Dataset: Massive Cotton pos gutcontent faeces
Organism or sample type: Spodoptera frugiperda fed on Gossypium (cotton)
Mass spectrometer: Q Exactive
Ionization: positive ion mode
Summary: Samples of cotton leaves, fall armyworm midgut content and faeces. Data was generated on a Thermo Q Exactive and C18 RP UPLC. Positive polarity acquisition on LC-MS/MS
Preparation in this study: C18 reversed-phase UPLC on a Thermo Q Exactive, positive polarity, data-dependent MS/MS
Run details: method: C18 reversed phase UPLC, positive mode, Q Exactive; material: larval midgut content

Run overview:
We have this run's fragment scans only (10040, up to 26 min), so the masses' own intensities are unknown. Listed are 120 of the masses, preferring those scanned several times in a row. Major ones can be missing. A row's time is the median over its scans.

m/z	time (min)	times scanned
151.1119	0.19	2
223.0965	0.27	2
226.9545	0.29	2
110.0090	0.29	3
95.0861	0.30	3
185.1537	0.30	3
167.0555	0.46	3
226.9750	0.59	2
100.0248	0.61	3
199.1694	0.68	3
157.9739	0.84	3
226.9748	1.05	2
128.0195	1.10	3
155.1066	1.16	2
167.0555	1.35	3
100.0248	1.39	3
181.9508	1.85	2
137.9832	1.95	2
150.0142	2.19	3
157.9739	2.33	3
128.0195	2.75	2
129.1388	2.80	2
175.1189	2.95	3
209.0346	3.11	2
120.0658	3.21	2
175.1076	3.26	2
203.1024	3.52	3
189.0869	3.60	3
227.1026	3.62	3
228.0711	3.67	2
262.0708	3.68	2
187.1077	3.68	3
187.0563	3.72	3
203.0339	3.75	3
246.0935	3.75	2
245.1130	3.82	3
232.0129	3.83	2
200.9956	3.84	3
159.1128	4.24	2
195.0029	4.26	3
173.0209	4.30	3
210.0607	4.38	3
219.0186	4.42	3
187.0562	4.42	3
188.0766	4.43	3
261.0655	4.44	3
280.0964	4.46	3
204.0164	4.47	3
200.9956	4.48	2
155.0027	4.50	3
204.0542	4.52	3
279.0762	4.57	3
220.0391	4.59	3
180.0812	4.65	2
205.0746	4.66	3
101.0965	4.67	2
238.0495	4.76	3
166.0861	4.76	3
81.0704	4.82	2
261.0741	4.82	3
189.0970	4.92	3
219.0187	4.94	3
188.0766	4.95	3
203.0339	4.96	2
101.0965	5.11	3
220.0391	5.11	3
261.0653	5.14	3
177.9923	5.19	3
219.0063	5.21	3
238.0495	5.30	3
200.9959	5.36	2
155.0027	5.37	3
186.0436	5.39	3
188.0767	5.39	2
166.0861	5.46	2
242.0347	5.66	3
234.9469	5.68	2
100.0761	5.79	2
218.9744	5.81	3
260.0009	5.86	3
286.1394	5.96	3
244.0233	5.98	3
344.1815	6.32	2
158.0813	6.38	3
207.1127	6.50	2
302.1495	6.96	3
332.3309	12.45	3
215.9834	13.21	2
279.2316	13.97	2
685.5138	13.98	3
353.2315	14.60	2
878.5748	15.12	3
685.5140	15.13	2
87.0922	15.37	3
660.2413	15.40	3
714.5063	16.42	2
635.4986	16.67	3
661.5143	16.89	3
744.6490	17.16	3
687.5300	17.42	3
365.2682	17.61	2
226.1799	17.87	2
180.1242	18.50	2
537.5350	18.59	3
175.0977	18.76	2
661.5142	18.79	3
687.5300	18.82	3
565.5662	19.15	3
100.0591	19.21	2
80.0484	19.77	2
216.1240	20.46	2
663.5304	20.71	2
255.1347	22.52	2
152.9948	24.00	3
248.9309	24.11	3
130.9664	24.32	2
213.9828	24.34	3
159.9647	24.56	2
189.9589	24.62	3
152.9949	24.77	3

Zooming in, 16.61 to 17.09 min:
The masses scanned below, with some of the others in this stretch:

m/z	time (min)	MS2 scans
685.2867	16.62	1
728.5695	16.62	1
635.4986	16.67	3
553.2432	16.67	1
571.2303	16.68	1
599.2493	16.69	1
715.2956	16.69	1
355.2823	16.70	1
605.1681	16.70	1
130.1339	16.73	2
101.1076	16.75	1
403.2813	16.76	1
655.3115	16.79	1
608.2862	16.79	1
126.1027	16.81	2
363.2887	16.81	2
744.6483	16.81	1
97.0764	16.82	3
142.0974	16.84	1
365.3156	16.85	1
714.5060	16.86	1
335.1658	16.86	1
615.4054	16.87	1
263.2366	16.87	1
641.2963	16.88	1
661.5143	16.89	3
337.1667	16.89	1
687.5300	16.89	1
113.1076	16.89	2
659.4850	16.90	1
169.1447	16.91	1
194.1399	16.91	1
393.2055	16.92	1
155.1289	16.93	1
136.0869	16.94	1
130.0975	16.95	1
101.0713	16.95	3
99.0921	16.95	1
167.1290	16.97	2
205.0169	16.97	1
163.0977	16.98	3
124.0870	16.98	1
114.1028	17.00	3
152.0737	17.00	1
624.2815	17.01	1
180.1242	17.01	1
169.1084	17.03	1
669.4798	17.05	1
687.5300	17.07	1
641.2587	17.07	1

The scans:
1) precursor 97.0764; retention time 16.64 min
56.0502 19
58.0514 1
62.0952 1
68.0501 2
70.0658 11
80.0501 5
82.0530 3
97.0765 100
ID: The ion is C5H9N2+.
Assigned peaks:
97.0765: C5H9N2+ (precursor)
80.0501: C5H6N+
70.0658: C4H8N+
68.0501: C4H6N+
56.0502: C3H6N+

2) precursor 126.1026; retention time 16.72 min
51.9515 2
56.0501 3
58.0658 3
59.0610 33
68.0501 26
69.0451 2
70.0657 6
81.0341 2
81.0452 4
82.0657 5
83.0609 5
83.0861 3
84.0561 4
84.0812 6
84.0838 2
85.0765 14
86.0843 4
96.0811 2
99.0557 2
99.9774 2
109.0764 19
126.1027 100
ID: The ion is C6H12N3+.
Assigned peaks:
126.1027: C6H12N3+ (precursor)
109.0764: C6H9N2+
85.0765: C4H9N2+
84.0812: C5H10N+
84.0561: C3H6N3+
83.0609: C4H7N2+
82.0657: C5H8N+
81.0452: C4H5N2+
70.0657: C4H8N+
69.0451: C3H5N2+
68.0501: C4H6N+
59.0610: C2H7N2+
58.0658: C3H8N+
56.0501: C3H6N+

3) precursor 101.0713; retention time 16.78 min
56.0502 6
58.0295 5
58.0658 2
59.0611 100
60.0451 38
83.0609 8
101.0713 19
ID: The ion is C4H9N2O+.
Assigned peaks:
101.0713: C4H9N2O+ (precursor)
83.0609: C4H7N2+
60.0451: C2H6NO+
59.0611: C2H7N2+
58.0295: C2H4NO+
56.0502: C3H6N+

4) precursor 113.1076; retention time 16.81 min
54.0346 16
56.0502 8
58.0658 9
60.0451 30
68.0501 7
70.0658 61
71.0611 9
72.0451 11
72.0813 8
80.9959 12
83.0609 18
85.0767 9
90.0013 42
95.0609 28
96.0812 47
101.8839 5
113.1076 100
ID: The ion is C6H13N2+. Possibly formed in the source.
Assigned peaks:
113.1076: C6H13N2+ (precursor)
96.0812: C6H10N+
85.0767: C4H9N2+
83.0609: C4H7N2+
72.0813: C4H10N+
71.0611: C3H7N2+
70.0658: C4H8N+
68.0501: C4H6N+
58.0658: C3H8N+
56.0502: C3H6N+
54.0346: C3H4N+

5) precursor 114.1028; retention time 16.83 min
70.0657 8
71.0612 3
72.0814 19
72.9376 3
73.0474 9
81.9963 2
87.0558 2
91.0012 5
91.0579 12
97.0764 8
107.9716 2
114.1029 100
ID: The ion is C5H12N3+.
Assigned peaks:
114.1029: C5H12N3+ (precursor)
97.0764: C5H9N2+
72.0814: C4H10N+
71.0612: C3H7N2+
70.0657: C4H8N+
Structure candidates for C5H11N3 [M+H]+, most likely first:
pyrrolidine-1-carboximidamide, N=C(N)N1CCCC1: 16%
4,5-dimethyl-4,5-dihydro-1H-imidazol-2-amine, CC1N=C(N)NC1C: 3%
4,5,6,7-tetrahydro-1H-1,3-diazepin-2-amine, NC1=NCCCCN1: 3%
not listed: 78%

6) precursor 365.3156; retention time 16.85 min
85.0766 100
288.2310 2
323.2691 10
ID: Best ion formula, uncertain: C22H41N2O2+.
Assigned peaks:
323.2691: C19H35N2O2+
85.0766: C4H9N2+
Structure candidates for C22H40N2O2 [M+H]+, most likely first:
CCCCCCC(O)CC=CCCCCCCCC(=O)N1CCN=C1C (in silico): 8%
CCCCCCC(O)CC=CCCCCCCCC(=O)NC(=N)C1CC1 (in silico): 6%
not listed: 86%

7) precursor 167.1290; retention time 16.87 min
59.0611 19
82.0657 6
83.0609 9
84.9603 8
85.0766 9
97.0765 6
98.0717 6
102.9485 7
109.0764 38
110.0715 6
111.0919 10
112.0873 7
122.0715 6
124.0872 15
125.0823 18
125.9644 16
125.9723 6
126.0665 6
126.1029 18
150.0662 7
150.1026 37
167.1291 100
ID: The ion is C8H15N4+.
Assigned peaks:
167.1291: C8H15N4+ (precursor)
150.1026: C8H12N3+
126.1029: C6H12N3+
125.0823: C5H9N4+
124.0872: C6H10N3+
122.0715: C6H8N3+
112.0873: C5H10N3+
111.0919: C6H11N2+
110.0715: C5H8N3+
109.0764: C6H9N2+
98.0717: C4H8N3+
97.0765: C5H9N2+
85.0766: C4H9N2+
83.0609: C4H7N2+
82.0657: C5H8N+
59.0611: C2H7N2+

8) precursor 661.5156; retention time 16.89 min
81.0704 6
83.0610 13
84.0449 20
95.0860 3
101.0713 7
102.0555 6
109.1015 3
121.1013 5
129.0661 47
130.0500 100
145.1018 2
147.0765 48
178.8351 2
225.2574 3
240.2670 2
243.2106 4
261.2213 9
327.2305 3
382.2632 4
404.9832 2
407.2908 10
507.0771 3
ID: C39H69N2O6+; most likely C39H68N2O6 as [M+H]+. No structure assigned.
Assigned peaks:
407.2908: C23H39N2O4+
261.2213: C18H29O+
147.0765: C5H11N2O3+
130.0500: C5H8NO3+
129.0661: C5H9N2O2+
121.1013: C9H13+
102.0555: C4H8NO2+
101.0713: C4H9N2O+
84.0449: C4H6NO+
83.0610: C4H7N2+
81.0704: C6H9+
Structure candidates for C39H68N2O6 [M+H]+, most likely first:
CCCCCC=CCC=CCCCCCCCC(=O)OC(C=CCCCCCC)CCCCCCC(=O)NC(CCC(N)=O)C(=O)O (in silico): 9%
CCCCCC=CCC=CC(CCCCCCC(=O)NC(CCC(N)=O)C(=O)O)OC(=O)CCCCCCCC=CCCCCCC (in silico): 6%
not listed: 85%

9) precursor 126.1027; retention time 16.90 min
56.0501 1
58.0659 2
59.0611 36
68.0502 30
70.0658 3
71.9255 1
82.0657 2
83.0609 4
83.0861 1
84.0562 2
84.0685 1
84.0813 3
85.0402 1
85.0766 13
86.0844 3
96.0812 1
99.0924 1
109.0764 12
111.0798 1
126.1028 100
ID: The ion is C6H12N3+.
Assigned peaks:
126.1028: C6H12N3+ (precursor)
109.0764: C6H9N2+
85.0766: C4H9N2+
84.0813: C5H10N+
84.0562: C3H6N3+
83.0609: C4H7N2+
82.0657: C5H8N+
70.0658: C4H8N+
68.0502: C4H6N+
59.0611: C2H7N2+
58.0659: C3H8N+

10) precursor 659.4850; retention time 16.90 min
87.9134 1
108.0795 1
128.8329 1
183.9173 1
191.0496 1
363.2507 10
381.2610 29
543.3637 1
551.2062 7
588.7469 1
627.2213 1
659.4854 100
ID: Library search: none. Formula candidates: C38H68NaO7+ 0.12.

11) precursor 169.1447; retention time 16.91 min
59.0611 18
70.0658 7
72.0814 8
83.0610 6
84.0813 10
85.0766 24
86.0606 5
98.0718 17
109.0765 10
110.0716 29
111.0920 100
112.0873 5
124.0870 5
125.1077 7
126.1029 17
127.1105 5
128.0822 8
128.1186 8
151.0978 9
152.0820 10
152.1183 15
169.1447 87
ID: The ion is C8H17N4+.
Assigned peaks:
169.1447: C8H17N4+ (precursor)
152.1183: C8H14N3+
128.1186: C6H14N3+
126.1029: C6H12N3+
125.1077: C7H13N2+
124.0870: C6H10N3+
112.0873: C5H10N3+
111.0920: C6H11N2+
110.0716: C5H8N3+
109.0765: C6H9N2+
98.0718: C4H8N3+
85.0766: C4H9N2+
84.0813: C5H10N+
83.0610: C4H7N2+
72.0814: C4H10N+
70.0658: C4H8N+
59.0611: C2H7N2+

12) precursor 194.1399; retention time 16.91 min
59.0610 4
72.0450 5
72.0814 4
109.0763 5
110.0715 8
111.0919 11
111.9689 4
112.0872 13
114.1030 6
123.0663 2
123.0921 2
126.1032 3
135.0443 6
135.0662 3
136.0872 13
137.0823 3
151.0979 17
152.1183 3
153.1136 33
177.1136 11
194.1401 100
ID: The ion is C9H16N5+.
Assigned peaks:
194.1401: C9H16N5+ (precursor)
153.1136: C7H13N4+
152.1183: C8H14N3+
151.0979: C7H11N4+
137.0823: C6H9N4+
136.0872: C7H10N3+
135.0662: C6H7N4+
126.1032: C6H12N3+
123.0921: C7H11N2+
123.0663: C5H7N4+
114.1030: C5H12N3+
112.0872: C5H10N3+
111.0919: C6H11N2+
110.0715: C5H8N3+
109.0763: C6H9N2+
72.0814: C4H10N+
59.0610: C2H7N2+

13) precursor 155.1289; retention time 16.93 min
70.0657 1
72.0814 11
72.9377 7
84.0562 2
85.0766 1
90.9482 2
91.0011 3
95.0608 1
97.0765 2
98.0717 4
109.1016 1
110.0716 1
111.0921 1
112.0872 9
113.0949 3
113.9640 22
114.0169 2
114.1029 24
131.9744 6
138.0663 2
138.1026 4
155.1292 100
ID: The ion is C7H15N4+.
Assigned peaks:
155.1292: C7H15N4+ (precursor)
138.1026: C7H12N3+
114.1029: C5H12N3+
112.0872: C5H10N3+
111.0921: C6H11N2+
110.0716: C5H8N3+
98.0717: C4H8N3+
97.0765: C5H9N2+
84.0562: C3H6N3+
72.0814: C4H10N+
70.0657: C4H8N+

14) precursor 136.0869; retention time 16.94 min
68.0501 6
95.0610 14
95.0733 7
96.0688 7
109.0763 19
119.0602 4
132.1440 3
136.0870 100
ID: The ion is C7H10N3+.
Assigned peaks:
136.0870: C7H10N3+ (precursor)
119.0602: C7H7N2+
109.0763: C6H9N2+
95.0610: C5H7N2+
68.0501: C4H6N+

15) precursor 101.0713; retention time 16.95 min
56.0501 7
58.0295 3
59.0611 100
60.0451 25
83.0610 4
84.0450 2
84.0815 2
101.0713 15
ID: The ion is C4H9N2O+.
Assigned peaks:
101.0713: C4H9N2O+ (precursor)
60.0451: C2H6NO+
59.0611: C2H7N2+
56.0501: C3H6N+

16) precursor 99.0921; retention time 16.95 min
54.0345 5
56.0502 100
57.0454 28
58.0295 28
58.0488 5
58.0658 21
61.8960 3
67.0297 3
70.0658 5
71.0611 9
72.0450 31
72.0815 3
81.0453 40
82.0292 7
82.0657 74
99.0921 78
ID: The ion is C5H11N2+.
Assigned peaks:
99.0921: C5H11N2+ (precursor)
82.0657: C5H8N+
71.0611: C3H7N2+
70.0658: C4H8N+
58.0658: C3H8N+
57.0454: C2H5N2+
56.0502: C3H6N+
54.0345: C3H4N+

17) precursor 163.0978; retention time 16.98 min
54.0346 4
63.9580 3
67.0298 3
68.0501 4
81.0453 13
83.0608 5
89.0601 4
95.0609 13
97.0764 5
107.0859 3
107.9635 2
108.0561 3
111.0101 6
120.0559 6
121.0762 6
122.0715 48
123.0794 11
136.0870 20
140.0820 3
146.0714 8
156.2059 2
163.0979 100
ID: The ion is C8H11N4+.
Assigned peaks:
163.0979: C8H11N4+ (precursor)
146.0714: C8H8N3+
136.0870: C7H10N3+
123.0794: C6H9N3+•
122.0715: C6H8N3+
121.0762: C7H9N2+
120.0559: C6H6N3+
108.0561: C5H6N3+
97.0764: C5H9N2+
95.0609: C5H7N2+
83.0608: C4H7N2+
81.0453: C4H5N2+
68.0501: C4H6N+
67.0298: C3H3N2+
54.0346: C3H4N+

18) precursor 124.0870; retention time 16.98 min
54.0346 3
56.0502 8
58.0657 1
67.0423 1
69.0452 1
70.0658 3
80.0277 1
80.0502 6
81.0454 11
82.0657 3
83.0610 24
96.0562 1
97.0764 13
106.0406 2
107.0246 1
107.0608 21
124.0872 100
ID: The ion is C6H10N3+.
Assigned peaks:
124.0872: C6H10N3+ (precursor)
107.0608: C6H7N2+
97.0764: C5H9N2+
96.0562: C4H6N3+
83.0610: C4H7N2+
82.0657: C5H8N+
81.0454: C4H5N2+
80.0502: C5H6N+
70.0658: C4H8N+
69.0452: C3H5N2+
58.0657: C3H8N+
56.0502: C3H6N+
54.0346: C3H4N+

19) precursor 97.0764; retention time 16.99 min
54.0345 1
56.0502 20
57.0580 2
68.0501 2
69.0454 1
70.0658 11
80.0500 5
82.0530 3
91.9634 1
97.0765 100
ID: The ion is C5H9N2+.
Assigned peaks:
97.0765: C5H9N2+ (precursor)
80.0500: C5H6N+
70.0658: C4H8N+
69.0454: C3H5N2+
68.0501: C4H6N+
56.0502: C3H6N+
54.0345: C3H4N+

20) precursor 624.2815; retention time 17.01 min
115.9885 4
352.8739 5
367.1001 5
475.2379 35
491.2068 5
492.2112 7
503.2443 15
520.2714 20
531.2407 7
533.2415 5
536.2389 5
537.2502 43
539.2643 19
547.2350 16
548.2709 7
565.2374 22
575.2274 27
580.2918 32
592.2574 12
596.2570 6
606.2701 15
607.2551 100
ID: Best ion formula, uncertain: C35H38N5O6+.
Assigned peaks:
607.2551: C35H35N4O6+
592.2574: C34H34N5O5+
580.2918: C34H38N5O4+
565.2374: C34H33N2O6+
547.2350: C33H31N4O4+
537.2502: C32H33N4O4+
533.2415: C29H33N4O6+
531.2407: C33H31N4O3+

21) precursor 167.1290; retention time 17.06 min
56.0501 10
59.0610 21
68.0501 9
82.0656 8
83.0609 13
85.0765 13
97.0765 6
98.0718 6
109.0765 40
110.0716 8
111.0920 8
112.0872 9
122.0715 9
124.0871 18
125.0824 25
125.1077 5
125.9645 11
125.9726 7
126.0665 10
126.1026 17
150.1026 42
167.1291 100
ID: The ion is C8H15N4+.
Assigned peaks:
167.1291: C8H15N4+ (precursor)
150.1026: C8H12N3+
126.1026: C6H12N3+
125.1077: C7H13N2+
125.0824: C5H9N4+
124.0871: C6H10N3+
122.0715: C6H8N3+
112.0872: C5H10N3+
111.0920: C6H11N2+
110.0716: C5H8N3+
109.0765: C6H9N2+
98.0718: C4H8N3+
97.0765: C5H9N2+
85.0765: C4H9N2+
83.0609: C4H7N2+
82.0656: C5H8N+
68.0501: C4H6N+
59.0610: C2H7N2+
56.0501: C3H6N+

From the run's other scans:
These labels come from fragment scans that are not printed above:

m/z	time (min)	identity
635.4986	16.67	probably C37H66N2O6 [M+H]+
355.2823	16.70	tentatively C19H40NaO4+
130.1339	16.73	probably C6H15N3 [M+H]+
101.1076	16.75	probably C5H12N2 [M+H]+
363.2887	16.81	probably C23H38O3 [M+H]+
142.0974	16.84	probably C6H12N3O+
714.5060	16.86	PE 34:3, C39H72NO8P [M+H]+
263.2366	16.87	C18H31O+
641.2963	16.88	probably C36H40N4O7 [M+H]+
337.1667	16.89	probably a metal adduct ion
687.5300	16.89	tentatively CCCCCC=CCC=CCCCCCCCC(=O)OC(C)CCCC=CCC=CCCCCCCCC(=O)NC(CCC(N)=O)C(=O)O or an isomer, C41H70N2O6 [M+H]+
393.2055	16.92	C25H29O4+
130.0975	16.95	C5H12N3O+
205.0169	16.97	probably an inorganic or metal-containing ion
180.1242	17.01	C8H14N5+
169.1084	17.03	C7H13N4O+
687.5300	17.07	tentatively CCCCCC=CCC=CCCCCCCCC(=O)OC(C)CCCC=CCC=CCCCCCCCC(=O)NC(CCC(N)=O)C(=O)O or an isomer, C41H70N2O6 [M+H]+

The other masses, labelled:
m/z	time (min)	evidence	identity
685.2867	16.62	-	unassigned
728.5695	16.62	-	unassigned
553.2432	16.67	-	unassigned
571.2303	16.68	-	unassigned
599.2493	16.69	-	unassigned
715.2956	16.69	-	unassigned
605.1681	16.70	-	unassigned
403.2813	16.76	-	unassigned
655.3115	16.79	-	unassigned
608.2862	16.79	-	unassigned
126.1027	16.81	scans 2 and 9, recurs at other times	C6H12N3+ (perhaps background, or a peak's tail)
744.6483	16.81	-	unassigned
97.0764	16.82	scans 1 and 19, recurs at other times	C5H9N2+ (perhaps background, or a peak's tail)
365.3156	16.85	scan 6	tentatively C22H41N2O2+
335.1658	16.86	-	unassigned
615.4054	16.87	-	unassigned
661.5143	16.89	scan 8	probably C39H68N2O6 [M+H]+
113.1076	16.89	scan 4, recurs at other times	C6H13N2+ (perhaps background, or a peak's tail)
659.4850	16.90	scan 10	unassigned
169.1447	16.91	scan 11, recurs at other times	C8H17N4+ (perhaps background, or a peak's tail)
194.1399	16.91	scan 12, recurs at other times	C9H16N5+ (perhaps background, or a peak's tail)
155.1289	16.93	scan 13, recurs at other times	C7H15N4+ (perhaps background, or a peak's tail)
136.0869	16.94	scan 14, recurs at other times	C7H10N3+ (perhaps background, or a peak's tail)
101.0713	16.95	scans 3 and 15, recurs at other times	C4H9N2O+ (perhaps background, or a peak's tail)
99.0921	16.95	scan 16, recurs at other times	C5H11N2+ (perhaps background, or a peak's tail)
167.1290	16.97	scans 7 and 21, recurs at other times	C8H15N4+ (perhaps background, or a peak's tail)
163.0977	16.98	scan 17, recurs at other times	C8H11N4+ (perhaps background, or a peak's tail)
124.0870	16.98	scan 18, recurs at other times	C6H10N3+ (perhaps background, or a peak's tail)
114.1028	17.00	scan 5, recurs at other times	C5H12N3+ (perhaps background, or a peak's tail)
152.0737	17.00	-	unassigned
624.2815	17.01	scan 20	tentatively C35H38N5O6+
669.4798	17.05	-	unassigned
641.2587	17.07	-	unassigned